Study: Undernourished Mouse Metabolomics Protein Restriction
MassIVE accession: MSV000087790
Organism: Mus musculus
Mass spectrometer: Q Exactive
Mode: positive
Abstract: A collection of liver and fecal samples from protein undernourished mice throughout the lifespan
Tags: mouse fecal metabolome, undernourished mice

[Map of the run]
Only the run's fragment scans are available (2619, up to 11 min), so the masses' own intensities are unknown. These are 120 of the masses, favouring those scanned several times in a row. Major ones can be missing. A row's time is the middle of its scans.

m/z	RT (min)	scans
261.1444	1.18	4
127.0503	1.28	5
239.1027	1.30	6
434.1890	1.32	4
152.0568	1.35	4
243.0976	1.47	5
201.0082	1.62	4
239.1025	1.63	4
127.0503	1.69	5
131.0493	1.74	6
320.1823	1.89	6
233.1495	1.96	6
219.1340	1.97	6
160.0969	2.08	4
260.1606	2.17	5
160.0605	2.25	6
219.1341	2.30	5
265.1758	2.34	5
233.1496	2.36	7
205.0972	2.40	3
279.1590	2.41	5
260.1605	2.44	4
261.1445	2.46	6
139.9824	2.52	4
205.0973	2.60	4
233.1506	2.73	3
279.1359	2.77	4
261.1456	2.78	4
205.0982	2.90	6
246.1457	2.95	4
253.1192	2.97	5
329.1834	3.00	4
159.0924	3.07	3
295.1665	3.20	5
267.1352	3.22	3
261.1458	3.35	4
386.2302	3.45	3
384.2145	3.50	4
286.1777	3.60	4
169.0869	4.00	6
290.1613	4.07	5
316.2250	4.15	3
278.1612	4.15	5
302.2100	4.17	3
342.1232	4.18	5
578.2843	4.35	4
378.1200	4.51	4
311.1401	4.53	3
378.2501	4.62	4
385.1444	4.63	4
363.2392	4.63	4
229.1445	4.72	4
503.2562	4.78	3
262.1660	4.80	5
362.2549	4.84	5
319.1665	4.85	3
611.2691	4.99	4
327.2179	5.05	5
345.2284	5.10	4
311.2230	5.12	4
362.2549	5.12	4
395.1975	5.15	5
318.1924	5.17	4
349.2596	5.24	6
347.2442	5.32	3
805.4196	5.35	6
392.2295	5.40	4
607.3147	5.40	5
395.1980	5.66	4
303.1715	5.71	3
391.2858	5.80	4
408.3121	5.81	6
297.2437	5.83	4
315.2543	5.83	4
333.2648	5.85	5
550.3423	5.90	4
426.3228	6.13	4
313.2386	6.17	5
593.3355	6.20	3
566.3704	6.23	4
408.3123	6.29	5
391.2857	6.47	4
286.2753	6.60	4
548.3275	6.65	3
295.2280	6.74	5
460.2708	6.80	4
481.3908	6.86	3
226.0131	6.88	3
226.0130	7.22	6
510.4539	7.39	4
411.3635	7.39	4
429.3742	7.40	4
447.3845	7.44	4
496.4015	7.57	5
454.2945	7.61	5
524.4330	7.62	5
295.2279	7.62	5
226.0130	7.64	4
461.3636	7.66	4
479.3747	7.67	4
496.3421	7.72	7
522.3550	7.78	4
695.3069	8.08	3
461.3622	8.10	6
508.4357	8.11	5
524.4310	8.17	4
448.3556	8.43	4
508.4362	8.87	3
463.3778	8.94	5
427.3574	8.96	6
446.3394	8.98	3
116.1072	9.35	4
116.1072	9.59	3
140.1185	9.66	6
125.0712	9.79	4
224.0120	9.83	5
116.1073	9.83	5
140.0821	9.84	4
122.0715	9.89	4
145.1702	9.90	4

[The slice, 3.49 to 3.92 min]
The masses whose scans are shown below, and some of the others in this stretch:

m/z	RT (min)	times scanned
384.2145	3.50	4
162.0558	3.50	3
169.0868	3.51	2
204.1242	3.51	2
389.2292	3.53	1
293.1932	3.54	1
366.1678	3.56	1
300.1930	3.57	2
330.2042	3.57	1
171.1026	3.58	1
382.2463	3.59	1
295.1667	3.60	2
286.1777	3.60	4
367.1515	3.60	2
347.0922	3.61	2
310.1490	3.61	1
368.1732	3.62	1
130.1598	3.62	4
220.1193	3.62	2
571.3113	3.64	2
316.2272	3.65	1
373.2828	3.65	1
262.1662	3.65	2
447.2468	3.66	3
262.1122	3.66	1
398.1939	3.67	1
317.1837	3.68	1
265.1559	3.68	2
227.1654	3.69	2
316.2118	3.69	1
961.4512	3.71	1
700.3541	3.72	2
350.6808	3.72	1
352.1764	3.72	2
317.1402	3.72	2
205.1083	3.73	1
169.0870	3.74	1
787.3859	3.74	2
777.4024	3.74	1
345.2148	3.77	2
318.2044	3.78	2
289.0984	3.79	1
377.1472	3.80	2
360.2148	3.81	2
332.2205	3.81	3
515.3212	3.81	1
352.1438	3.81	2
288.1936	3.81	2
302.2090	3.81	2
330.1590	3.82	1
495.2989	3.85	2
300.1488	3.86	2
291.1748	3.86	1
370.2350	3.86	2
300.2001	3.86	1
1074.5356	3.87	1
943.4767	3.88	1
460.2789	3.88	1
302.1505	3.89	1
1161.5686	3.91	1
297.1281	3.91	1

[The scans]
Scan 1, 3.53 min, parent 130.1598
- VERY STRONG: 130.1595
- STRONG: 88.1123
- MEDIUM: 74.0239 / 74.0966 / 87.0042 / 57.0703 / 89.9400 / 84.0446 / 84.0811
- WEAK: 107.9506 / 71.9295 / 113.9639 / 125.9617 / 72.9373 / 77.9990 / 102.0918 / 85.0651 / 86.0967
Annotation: The ion is C8H20N+. (p = 0.98). Likely class: Organonitrogen compounds. A better scan would help confirm this.
Peaks: 130.1595 precursor; 88.1123 C5H14N+; 86.0967 C5H12N+; 74.0966 C4H12N+; 57.0703 C4H9+

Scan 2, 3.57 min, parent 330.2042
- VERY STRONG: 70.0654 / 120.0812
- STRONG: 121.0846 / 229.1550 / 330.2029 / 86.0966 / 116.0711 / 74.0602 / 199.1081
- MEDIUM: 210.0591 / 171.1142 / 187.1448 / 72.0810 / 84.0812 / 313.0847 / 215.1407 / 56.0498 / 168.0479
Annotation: Tentatively Ile-Thr-Pro, CCC(C)C(N)C(=O)NC(C(=O)N1CCCC1C(=O)O)C(C)O or a related isomer (C15H27N3O5, [M+H]+). (p = 0.51). Likely class: Carboxylic acids and derivatives.
Peaks: 330.2029 precursor; 229.1550 C11H21N2O3+; 215.1407 C10H19N2O3+; 199.1081 C9H15N2O3+; 187.1448 C9H19N2O2+; 171.1142 C8H15N2O2+; 120.0812 C8H10N+; 116.0711 C5H10NO2+; 86.0966 C5H12N+; 84.0812 C5H10N+; 74.0602 C3H8NO+; 72.0810 C4H10N+; 70.0654 C4H8N+; 56.0498 C3H6N+

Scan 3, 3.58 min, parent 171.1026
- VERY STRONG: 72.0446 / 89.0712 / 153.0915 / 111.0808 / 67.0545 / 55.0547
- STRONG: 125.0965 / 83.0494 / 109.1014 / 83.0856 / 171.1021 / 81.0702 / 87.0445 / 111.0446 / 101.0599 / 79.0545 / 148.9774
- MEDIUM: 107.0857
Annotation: Ion C9H15O3+, likely [M+H]+ of C9H14O3; structure open. (p = 0.79).
Peaks: 171.1021 precursor; 153.0915 C9H13O2+; 125.0965 C8H13O+; 111.0808 C7H11O+; 111.0446 C6H7O2+; 109.1014 C8H13+; 107.0857 C8H11+; 101.0599 C5H9O2+; 87.0445 C4H7O2+; 83.0856 C6H11+; 83.0494 C5H7O+; 81.0702 C6H9+; 79.0545 C6H7+; 67.0545 C5H7+; 55.0547 C4H7+

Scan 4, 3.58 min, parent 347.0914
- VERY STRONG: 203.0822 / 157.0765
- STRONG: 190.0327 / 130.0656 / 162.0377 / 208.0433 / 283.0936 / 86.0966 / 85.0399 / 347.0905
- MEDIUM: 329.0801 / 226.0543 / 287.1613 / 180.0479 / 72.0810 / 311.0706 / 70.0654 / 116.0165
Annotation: Best ion formula, uncertain: C13H19N2O7S+. A better scan would help confirm this. (p = 0.67).
Peaks: 347.0905 precursor; 329.0801 C13H17N2O6S+; 311.0706 C13H15N2O5S+; 283.0936 C12H15N2O6+; 226.0543 C10H12NO3S+; 208.0433 C10H10NO2S+; 203.0822 C11H11N2O2+; 190.0327 C10H8NOS+; 180.0479 C9H10NOS+; 162.0377 C9H8NS+; 157.0765 C10H9N2+; 130.0656 C9H8N+; 116.0165 C4H6NOS+; 86.0966 C5H12N+; 85.0399 C3H5N2O+; 72.0810 C4H10N+; 70.0654 C4H8N+

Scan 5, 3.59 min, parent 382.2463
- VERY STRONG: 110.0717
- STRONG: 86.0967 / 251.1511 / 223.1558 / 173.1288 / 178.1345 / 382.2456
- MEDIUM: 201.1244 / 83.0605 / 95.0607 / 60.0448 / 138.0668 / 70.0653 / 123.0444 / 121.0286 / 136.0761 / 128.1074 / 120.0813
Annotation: Tentatively CCC(C)C(NC(=O)C(NC(=O)C(N)Cc1cnc[nH]1)C(C)CC)C(=O)O or a related isomer (C18H31N5O4, [M+H]+). (p = 0.52). Likely class: Polypeptides.
Candidates for C18H31N5O4 [M+H]+, with the chance of each: CCC(C)C(NC(=O)C(NC(=O)C(N)Cc1cnc[nH]1)C(C)CC)C(=O)O, p=6%; CC(C)CC(NC(=O)C(CC(C)C)NC(=O)C(N)Cc1cnc[nH]1)C(=O)O, p=5%; CCC(C)C(NC(=O)C(CC(C)C)NC(=O)C(N)Cc1cnc[nH]1)C(=O)O, p=4%; CCC(C)C(NC(=O)C(N)Cc1cnc[nH]1)C(=O)NC(CC(C)C)C(=O)O, p=4%; other, p=81%
Peaks: 382.2456 precursor; 251.1511 C12H19N4O2+; 223.1558 C11H19N4O+; 201.1244 C9H17N2O3+; 178.1345 C10H16N3+; 173.1288 C8H17N2O2+; 138.0668 C6H8N3O+; 136.0761 C8H10NO+; 128.1074 C7H14NO+; 123.0444 C7H7O2+; 121.0286 C7H5O2+; 120.0813 C8H10N+; 110.0717 C5H8N3+; 95.0607 C5H7N2+; 86.0967 C5H12N+; 83.0605 C4H7N2+; 70.0653 C4H8N+; 60.0448 C2H6NO+

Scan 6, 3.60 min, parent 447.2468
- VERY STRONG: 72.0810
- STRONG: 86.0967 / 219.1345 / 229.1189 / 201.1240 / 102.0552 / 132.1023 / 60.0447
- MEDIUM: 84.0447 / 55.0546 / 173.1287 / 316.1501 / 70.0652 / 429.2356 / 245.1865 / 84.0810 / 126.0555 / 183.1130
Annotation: Ion C19H35N4O8+, likely [M+H]+ of C19H34N4O8; structure open. (p = 1.00).
Candidates for C19H34N4O8 [M+H]+, with the chance of each: CC(C)CC(NC(=O)C(CO)NC(=O)C(CCC(=O)O)NC(=O)C(N)C(C)C)C(=O)O (in silico), p=19%; other, p=81%
Peaks: 429.2356 C19H33N4O7+; 316.1501 C13H22N3O6+; 245.1865 C12H25N2O3+; 229.1189 C10H17N2O4+; 219.1345 C9H19N2O4+; 201.1240 C9H17N2O3+; 183.1130 C9H15N2O2+; 173.1287 C8H17N2O2+; 132.1023 C6H14NO2+; 126.0555 C6H8NO2+; 102.0552 C4H8NO2+; 86.0967 C5H12N+; 84.0810 C5H10N+; 84.0447 C4H6NO+; 72.0810 C4H10N+; 70.0652 C4H8N+; 60.0447 C2H6NO+; 55.0546 C4H7+

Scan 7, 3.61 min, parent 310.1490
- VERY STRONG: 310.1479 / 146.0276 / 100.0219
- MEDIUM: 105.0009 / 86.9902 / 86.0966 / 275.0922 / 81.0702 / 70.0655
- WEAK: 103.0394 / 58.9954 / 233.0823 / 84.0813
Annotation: Ranked ion formulas (unconfirmed): C16H24NO3S+ 0.54. If right, neutral C16H23NO3S, [M+H]+. If C16H24NO3S+: assigned product ions: 146.0276 C5H8NO2S+, 105.0009 C3H5O2S+, 103.0394 C4H7O3+, 100.0219 C4H6NS+, 86.9902 C3H3OS+, 86.0966 C5H12N+, 84.0813 C5H10N+, 81.0702 C6H9+, 70.0655 C4H8N+, 58.9954 C2H3S+. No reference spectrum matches.

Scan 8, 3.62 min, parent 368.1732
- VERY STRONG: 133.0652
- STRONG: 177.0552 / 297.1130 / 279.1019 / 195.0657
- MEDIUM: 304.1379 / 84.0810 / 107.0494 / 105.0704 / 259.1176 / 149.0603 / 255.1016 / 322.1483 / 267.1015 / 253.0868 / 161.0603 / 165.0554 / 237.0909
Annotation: Ion C18H26NO7+, likely [M+NH4]+ of C18H22O7; structure open. A better scan would help confirm this. (p = 0.89).
Candidates for C18H22O7 [M+NH4]+, with the chance of each: Oc1ccc(C(O)C(O)COCC(O)C(O)c2ccc(O)cc2)cc1, p=17%; other, p=83%
Peaks: 304.1379 C13H22NO7+; 297.1130 C18H17O4+; 279.1019 C18H15O3+; 267.1015 C17H15O3+; 259.1176 C12H19O6+; 255.1016 C16H15O3+; 253.0868 C16H13O3+; 237.0909 C16H13O2+; 195.0657 C10H11O4+; 177.0552 C10H9O3+; 165.0554 C9H9O3+; 161.0603 C10H9O2+; 149.0603 C9H9O2+; 133.0652 C9H9O+; 107.0494 C7H7O+; 105.0704 C8H9+

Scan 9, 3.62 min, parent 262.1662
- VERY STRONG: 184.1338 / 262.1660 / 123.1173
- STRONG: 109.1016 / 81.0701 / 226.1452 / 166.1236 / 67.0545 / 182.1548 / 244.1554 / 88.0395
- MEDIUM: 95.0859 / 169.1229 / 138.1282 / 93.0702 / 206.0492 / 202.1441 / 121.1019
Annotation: Ion C12H24NO5+, likely [M+H]+ of C12H23NO5; structure open. (p = 0.94).
Peaks: 262.1660 precursor; 244.1554 C12H22NO4+; 226.1452 C12H20NO3+; 202.1441 C10H20NO3+; 184.1338 C10H18NO2+; 182.1548 C11H20NO+; 169.1229 C10H17O2+; 166.1236 C10H16NO+; 138.1282 C9H16N+; 123.1173 C9H15+; 121.1019 C9H13+; 109.1016 C8H13+; 95.0859 C7H11+; 93.0702 C7H9+; 88.0395 C3H6NO2+; 81.0701 C6H9+; 67.0545 C5H7+

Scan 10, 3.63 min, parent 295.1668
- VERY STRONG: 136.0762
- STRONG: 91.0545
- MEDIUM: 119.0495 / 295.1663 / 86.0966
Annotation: H-Tyr-Leu-OH, CC(C)CC(NC(=O)C(N)Cc1ccc(O)cc1)C(=O)O or a close isomer (C15H22N2O4, [M+H]+). (p = 0.95). Likely class: Carboxylic acids and derivatives.
Candidates for C15H22N2O4 [M+H]+, with the chance of each: H-Tyr-Leu-OH, CC(C)CC(NC(=O)C(N)Cc1ccc(O)cc1)C(=O)O, p=40%; H-Tyr-Ile-OH, CCC(C)C(NC(=O)C(N)Cc1ccc(O)cc1)C(=O)O, p=9%; other, p=51%
Peaks: 295.1663 precursor; 136.0762 C8H10NO+; 119.0495 C8H7O+; 91.0545 C7H7+; 86.0966 C5H12N+

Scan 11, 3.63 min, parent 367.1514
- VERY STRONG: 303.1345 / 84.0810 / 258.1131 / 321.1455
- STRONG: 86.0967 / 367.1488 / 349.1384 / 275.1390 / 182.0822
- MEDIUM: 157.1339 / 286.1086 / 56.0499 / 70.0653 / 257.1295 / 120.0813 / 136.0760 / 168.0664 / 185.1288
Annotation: Ion C17H23N2O7+, likely [M+H]+ of C17H22N2O7; structure open. (p = 0.96).
Peaks: 367.1488 precursor; 349.1384 C17H21N2O6+; 321.1455 C16H21N2O5+; 303.1345 C16H19N2O4+; 286.1086 C16H16NO4+; 275.1390 C15H19N2O3+; 258.1131 C15H16NO3+; 257.1295 C15H17N2O2+; 185.1288 C9H17N2O2+; 182.0822 C9H12NO3+; 168.0664 C8H10NO3+; 157.1339 C8H17N2O+; 136.0760 C8H10NO+; 120.0813 C8H10N+; 86.0967 C5H12N+; 84.0810 C5H10N+; 70.0653 C4H8N+; 56.0499 C3H6N+

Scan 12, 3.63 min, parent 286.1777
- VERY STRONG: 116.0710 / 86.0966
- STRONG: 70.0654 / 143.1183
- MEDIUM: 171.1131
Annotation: Ion C13H24N3O4+, likely [M+H]+ of C13H23N3O4; structure open. (p = 0.86). Likely class: Carboxylic acids and derivatives. A better scan would help confirm this.
Candidates for C13H23N3O4 [M+H]+, with the chance of each: Gly-Ile-Pro, CCC(C)C(NC(=O)CN)C(=O)N1CCCC1C(=O)O, p=37%; Gly-Leu-Pro, CC(C)CC(NC(=O)CN)C(=O)N1CCCC1C(=O)O, p=3%; other, p=60%
Peaks: 171.1131 C8H15N2O2+; 143.1183 C7H15N2O+; 116.0710 C5H10NO2+; 86.0966 C5H12N+; 70.0654 C4H8N+

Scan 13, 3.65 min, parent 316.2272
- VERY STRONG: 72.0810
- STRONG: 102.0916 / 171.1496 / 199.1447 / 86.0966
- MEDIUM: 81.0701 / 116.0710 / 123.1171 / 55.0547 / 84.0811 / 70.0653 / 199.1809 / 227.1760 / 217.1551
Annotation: Best ion formula, uncertain: C15H30N3O4+. A better scan would help confirm this. (p = 0.60).
Peaks: 227.1760 C12H23N2O2+; 217.1551 C10H21N2O3+; 199.1809 C11H23N2O+; 199.1447 C10H19N2O2+; 171.1496 C9H19N2O+; 123.1171 C9H15+; 116.0710 C5H10NO2+; 102.0916 C5H12NO+; 86.0966 C5H12N+; 84.0811 C5H10N+; 81.0701 C6H9+; 72.0810 C4H10N+; 70.0653 C4H8N+; 55.0547 C4H7+

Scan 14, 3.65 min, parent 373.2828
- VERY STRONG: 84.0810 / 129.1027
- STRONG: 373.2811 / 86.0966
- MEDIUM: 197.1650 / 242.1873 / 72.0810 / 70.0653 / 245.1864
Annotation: Tentatively Lys-Ile-Leu, CCC(C)C(NC(=O)C(N)CCCCN)C(=O)NC(CC(C)C)C(=O)O or a related isomer (C18H36N4O4, [M+H]+). A better scan would help confirm this. (p = 0.51).
Peaks: 373.2811 precursor; 245.1864 C12H25N2O3+; 242.1873 C12H24N3O2+; 197.1650 C11H21N2O+; 129.1027 C6H13N2O+; 86.0966 C5H12N+; 84.0810 C5H10N+; 72.0810 C4H10N+; 70.0653 C4H8N+

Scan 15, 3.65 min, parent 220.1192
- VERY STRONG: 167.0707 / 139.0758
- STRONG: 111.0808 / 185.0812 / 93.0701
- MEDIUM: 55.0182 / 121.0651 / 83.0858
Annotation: Ion C9H18NO5+, likely [M+NH4]+ of C9H14O5; structure open. A better scan would help confirm this. (p = 0.82).
Peaks: 185.0812 C9H13O4+; 167.0707 C9H11O3+; 139.0758 C8H11O2+; 121.0651 C8H9O+; 111.0808 C7H11O+; 93.0701 C7H9+; 83.0858 C6H11+; 55.0182 C3H3O+

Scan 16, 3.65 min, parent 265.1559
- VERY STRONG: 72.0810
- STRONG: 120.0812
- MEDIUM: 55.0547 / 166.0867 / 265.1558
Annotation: Likely Valylphenylalanine, CC(C)C(N)C(=O)NC(Cc1ccccc1)C(=O)O or a close isomer (C14H20N2O3, [M+H]+). (p = 0.77). Likely class: Carboxylic acids and derivatives.
Peaks: 265.1558 precursor; 166.0867 C9H12NO2+; 120.0812 C8H10N+; 72.0810 C4H10N+; 55.0547 C4H7+

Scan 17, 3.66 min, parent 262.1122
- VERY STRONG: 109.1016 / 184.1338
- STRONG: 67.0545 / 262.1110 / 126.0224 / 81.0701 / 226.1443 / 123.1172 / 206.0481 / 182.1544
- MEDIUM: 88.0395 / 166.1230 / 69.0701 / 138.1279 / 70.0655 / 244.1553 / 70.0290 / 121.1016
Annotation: Best ion formula, uncertain: C11H20NO4S+. A better scan would help confirm this. (p = 0.57).
Peaks: 262.1110 precursor; 206.0481 C7H12NO4S+; 184.1338 C10H18NO2+; 182.1544 C11H20NO+; 166.1230 C10H16NO+; 138.1279 C9H16N+; 126.0224 C2H8NO3S+; 123.1172 C9H15+; 121.1016 C9H13+; 109.1016 C8H13+; 88.0395 C3H6NO2+; 81.0701 C6H9+; 70.0655 C4H8N+; 70.0290 C3H4NO+; 69.0701 C5H9+; 67.0545 C5H7+

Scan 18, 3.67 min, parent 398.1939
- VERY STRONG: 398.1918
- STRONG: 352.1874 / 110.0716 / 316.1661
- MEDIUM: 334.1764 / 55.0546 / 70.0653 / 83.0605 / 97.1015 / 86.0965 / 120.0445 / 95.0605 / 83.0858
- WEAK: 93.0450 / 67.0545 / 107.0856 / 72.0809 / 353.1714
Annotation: Best ion formula, uncertain: C18H28N3O7+. This ion alone may not settle the call. (p = 0.73).
Peaks: 398.1918 precursor; 353.1714 C17H25N2O6+; 352.1874 C17H26N3O5+; 334.1764 C17H24N3O4+; 316.1661 C17H22N3O3+; 120.0445 C7H6NO+; 110.0716 C5H8N3+; 107.0856 C8H11+; 97.1015 C7H13+; 95.0605 C5H7N2+; 93.0450 C5H5N2+; 86.0965 C5H12N+; 83.0858 C6H11+; 83.0605 C4H7N2+; 72.0809 C4H10N+; 70.0653 C4H8N+; 67.0545 C5H7+; 55.0546 C4H7+

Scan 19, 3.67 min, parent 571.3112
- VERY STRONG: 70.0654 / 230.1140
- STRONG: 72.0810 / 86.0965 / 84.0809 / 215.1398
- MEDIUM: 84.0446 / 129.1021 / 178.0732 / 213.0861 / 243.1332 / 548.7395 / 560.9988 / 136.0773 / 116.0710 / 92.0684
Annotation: Fragments with one fitting formula: 86.0965 C5H12N+, 84.0809 C5H10N+, 84.0446 C4H6NO+, 72.0810 C4H10N+, 70.0654 C4H8N+. Formula: undetermined. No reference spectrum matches.

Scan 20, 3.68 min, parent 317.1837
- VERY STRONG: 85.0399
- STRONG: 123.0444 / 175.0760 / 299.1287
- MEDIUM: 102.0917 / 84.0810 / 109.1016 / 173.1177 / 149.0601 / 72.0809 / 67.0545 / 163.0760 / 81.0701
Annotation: Fragments with one fitting formula: 109.1016 C8H13+, 85.0399 C3H5N2O+, 84.0810 C5H10N+, 72.0809 C4H10N+, 67.0545 C5H7+. Formula: undetermined. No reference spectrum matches.

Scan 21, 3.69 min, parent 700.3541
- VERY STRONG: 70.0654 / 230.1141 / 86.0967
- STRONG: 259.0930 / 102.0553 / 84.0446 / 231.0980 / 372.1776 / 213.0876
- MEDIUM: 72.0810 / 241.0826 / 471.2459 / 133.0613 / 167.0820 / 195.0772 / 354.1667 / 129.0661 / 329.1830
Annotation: Ion C30H50N7O12+, likely [M+H]+ of C30H49N7O12; structure open. (p = 0.90). Likely class: Carboxylic acids and derivatives. A better scan would help confirm this.
Candidates for C30H49N7O12 [M+H]+, with the chance of each: CCC(C)C(NC(=O)C(CCC(=O)O)NC(=O)C(N)CCC(=O)O)C(=O)NC(C(=O)N1CCCC1C(=O)NC(CC(N)=O)C(=O)O)C(C)C, p=43%; other, p=57%
Peaks: 195.0772 C9H11N2O3+; 167.0820 C8H11N2O2+; 133.0613 C4H9N2O3+; 129.0661 C5H9N2O2+; 102.0553 C4H8NO2+; 86.0967 C5H12N+; 84.0446 C4H6NO+; 72.0810 C4H10N+; 70.0654 C4H8N+

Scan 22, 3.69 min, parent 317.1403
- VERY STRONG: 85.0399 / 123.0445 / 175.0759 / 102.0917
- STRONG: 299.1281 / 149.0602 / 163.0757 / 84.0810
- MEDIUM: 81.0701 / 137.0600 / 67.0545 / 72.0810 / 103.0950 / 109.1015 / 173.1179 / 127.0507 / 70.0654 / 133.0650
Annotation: Mass differences fit H2O to 299.1281. Fragments with one fitting formula: 109.1015 C8H13+, 85.0399 C3H5N2O+, 84.0810 C5H10N+, 81.0701 C6H9+, 72.0810 C4H10N+, 70.0654 C4H8N+, 67.0545 C5H7+. Ranked ion formulas (unconfirmed): C12H22N4O4P+ 0.09. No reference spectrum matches.

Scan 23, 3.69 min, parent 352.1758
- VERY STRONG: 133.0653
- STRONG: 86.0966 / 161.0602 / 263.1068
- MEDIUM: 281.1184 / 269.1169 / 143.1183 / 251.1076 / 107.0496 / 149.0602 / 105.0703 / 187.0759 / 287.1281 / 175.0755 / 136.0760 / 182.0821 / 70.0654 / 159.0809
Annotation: Best ion formula, uncertain: C18H26NO6+. (p = 0.89).
Peaks: 287.1281 C17H19O4+; 281.1184 C18H17O3+; 269.1169 C17H17O3+; 263.1068 C18H15O2+; 251.1076 C17H15O2+; 187.0759 C12H11O2+; 182.0821 C9H12NO3+; 175.0755 C11H11O2+; 161.0602 C10H9O2+; 159.0809 C11H11O+; 149.0602 C9H9O2+; 133.0653 C9H9O+; 107.0496 C7H7O+; 105.0703 C8H9+

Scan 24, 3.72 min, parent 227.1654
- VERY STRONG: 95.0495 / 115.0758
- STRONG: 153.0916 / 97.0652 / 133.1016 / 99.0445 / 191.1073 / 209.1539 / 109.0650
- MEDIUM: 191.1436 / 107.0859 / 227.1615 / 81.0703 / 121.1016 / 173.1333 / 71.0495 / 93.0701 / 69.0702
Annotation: Ion C13H23O3+, likely [M+H]+ of C13H22O3; structure open. (p = 0.94).
Peaks: 209.1539 C13H21O2+; 191.1436 C13H19O+; 173.1333 C13H17+; 153.0916 C9H13O2+; 133.1016 C10H13+; 121.1016 C9H13+; 115.0758 C6H11O2+; 109.0650 C7H9O+; 107.0859 C8H11+; 99.0445 C5H7O2+; 97.0652 C6H9O+; 95.0495 C6H7O+; 93.0701 C7H9+; 81.0703 C6H9+; 71.0495 C4H7O+; 69.0702 C5H9+

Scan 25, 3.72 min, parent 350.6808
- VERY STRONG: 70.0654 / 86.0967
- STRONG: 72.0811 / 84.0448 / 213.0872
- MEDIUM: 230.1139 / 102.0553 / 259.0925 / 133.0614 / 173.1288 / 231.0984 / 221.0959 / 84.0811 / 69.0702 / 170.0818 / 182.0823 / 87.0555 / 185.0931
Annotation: Fragments with one fitting formula: 102.0553 C4H8NO2+, 87.0555 C3H7N2O+, 86.0967 C5H12N+, 84.0811 C5H10N+, 84.0448 C4H6NO+, 72.0811 C4H10N+, 70.0654 C4H8N+, 69.0702 C5H9+. Formula: undetermined. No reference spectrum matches.

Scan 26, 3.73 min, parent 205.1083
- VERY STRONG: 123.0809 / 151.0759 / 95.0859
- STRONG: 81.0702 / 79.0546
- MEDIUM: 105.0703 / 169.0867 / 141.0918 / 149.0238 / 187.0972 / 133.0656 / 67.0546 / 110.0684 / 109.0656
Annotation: Level 3: related to the [M+H]+ ion of Hydroxysebacic acid, O=C(O)CCCCCCC(O)CC(=O)O, with -CH2 (-14.0157 Da). Likely C9H16O5, observed as [M+H]+. The formula is firmer than the structure.
Peaks: 187.0972 C9H15O4+; 169.0867 C9H13O3+; 151.0759 C9H11O2+; 141.0918 C8H13O2+; 133.0656 C9H9O+; 123.0809 C8H11O+; 109.0656 C7H9O+; 105.0703 C8H9+; 95.0859 C7H11+; 81.0702 C6H9+; 79.0546 C6H7+; 67.0546 C5H7+

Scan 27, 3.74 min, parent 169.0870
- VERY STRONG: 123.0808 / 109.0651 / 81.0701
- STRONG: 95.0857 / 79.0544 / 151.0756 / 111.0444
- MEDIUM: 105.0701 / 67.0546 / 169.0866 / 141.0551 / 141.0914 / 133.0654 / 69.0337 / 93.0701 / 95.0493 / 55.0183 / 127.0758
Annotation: Elutes with scan 26, and the two masses fit one molecule, C9H16O5, as [M+H]+ there and [M+H-2H2O]+ here. That would make the ion C9H13O3+.
Peaks: 169.0866 precursor; 151.0756 C9H11O2+; 141.0914 C8H13O2+; 133.0654 C9H9O+; 127.0758 C7H11O2+; 123.0808 C8H11O+; 111.0444 C6H7O2+; 109.0651 C7H9O+; 105.0701 C8H9+; 95.0857 C7H11+; 95.0493 C6H7O+; 93.0701 C7H9+; 81.0701 C6H9+; 79.0544 C6H7+; 69.0337 C4H5O+; 67.0546 C5H7+; 55.0183 C3H3O+

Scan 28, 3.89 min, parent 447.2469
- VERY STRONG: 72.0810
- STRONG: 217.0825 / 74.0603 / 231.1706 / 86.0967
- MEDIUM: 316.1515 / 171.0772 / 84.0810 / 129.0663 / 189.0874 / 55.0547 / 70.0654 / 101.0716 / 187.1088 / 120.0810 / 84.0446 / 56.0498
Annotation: Ion C19H35N4O8+, likely [M+H]+ of C19H34N4O8; structure open. (p = 0.97).
Peaks: 316.1515 C13H22N3O6+; 231.1706 C11H23N2O3+; 217.0825 C8H13N2O5+; 189.0874 C7H13N2O4+; 187.1088 C8H15N2O3+; 171.0772 C7H11N2O3+; 129.0663 C5H9N2O2+; 120.0810 C8H10N+; 101.0716 C4H9N2O+; 86.0967 C5H12N+; 84.0810 C5H10N+; 84.0446 C4H6NO+; 74.0603 C3H8NO+; 72.0810 C4H10N+; 70.0654 C4H8N+; 56.0498 C3H6N+; 55.0547 C4H7+

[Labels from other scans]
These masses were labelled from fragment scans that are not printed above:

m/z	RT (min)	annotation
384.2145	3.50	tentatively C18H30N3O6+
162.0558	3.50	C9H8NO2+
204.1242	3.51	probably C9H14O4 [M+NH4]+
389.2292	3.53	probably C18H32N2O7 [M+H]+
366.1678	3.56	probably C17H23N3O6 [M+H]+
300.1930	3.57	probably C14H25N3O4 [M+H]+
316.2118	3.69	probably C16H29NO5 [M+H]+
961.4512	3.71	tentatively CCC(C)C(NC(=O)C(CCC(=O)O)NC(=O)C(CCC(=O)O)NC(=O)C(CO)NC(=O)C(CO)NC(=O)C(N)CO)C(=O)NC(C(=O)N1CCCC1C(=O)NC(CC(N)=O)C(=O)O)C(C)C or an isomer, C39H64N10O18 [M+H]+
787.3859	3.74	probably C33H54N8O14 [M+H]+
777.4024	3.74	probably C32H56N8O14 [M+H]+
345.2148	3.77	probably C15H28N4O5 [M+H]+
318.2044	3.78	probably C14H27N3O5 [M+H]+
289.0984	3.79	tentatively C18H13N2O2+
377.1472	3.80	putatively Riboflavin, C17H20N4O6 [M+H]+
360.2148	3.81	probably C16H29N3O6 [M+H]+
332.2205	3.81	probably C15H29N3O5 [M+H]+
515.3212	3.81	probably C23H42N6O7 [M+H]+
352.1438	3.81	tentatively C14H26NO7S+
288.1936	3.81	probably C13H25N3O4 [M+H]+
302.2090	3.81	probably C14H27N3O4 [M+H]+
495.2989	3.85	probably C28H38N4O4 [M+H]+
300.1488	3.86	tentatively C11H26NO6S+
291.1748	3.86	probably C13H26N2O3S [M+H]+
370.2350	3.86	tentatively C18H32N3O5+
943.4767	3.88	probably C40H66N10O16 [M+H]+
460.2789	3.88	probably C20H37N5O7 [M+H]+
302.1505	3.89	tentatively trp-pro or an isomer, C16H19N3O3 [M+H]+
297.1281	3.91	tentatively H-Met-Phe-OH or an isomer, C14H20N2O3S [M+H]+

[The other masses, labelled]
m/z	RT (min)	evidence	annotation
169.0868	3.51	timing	probably [M+H-H2O]+ of the molecule that gives 204.1242 (C9H14O4)
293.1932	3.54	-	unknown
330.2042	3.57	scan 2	tentatively Ile-Thr-Pro or an isomer, C15H27N3O5 [M+H]+
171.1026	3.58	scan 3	probably C9H14O3 [M+H]+
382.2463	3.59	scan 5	tentatively CCC(C)C(NC(=O)C(NC(=O)C(N)Cc1cnc[nH]1)C(C)CC)C(=O)O or an isomer, C18H31N5O4 [M+H]+
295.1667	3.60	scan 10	H-Tyr-Leu-OH or an isomer, C15H22N2O4 [M+H]+
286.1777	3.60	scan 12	probably C13H23N3O4 [M+H]+
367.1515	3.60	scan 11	probably C17H22N2O7 [M+H]+
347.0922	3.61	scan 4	tentatively C13H19N2O7S+
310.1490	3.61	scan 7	unknown
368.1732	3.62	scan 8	probably C18H22O7 [M+NH4]+
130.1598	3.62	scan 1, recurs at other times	probably C8H20N+ (perhaps background, or a peak's tail)
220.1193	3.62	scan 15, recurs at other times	probably C9H14O5 [M+NH4]+ (perhaps background, or a peak's tail)
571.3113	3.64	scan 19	unknown
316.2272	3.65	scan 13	tentatively C15H30N3O4+
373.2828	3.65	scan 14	tentatively Lys-Ile-Leu or an isomer, C18H36N4O4 [M+H]+
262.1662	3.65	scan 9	probably C12H23NO5 [M+H]+
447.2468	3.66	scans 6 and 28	probably C19H34N4O8 [M+H]+
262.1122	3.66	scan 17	tentatively C11H20NO4S+
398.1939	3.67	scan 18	tentatively C18H28N3O7+
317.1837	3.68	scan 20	unknown
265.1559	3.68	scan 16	likely Valylphenylalanine or an isomer, C14H20N2O3 [M+H]+
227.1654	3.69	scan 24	probably C13H22O3 [M+H]+
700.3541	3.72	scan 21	probably C30H49N7O12 [M+H]+
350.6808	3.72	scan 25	unknown
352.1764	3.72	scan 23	tentatively C18H26NO6+
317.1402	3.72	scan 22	unknown
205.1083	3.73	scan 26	probably C9H16O5 [M+H]+
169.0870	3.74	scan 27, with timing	probably [M+H-2H2O]+ of the molecule that gives 205.1083 (C9H16O5)
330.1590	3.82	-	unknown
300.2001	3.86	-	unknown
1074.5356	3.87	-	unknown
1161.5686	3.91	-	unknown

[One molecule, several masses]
- At 3.51 min, 2 masses probably come from one molecule, C9H14O4: 204.1242 [M+NH4]+ and 169.0868 [M+H-H2O]+.
- At 3.73 min, 2 masses probably come from one molecule, C9H16O5: 205.1083 [M+H]+ and 169.0870 [M+H-2H2O]+.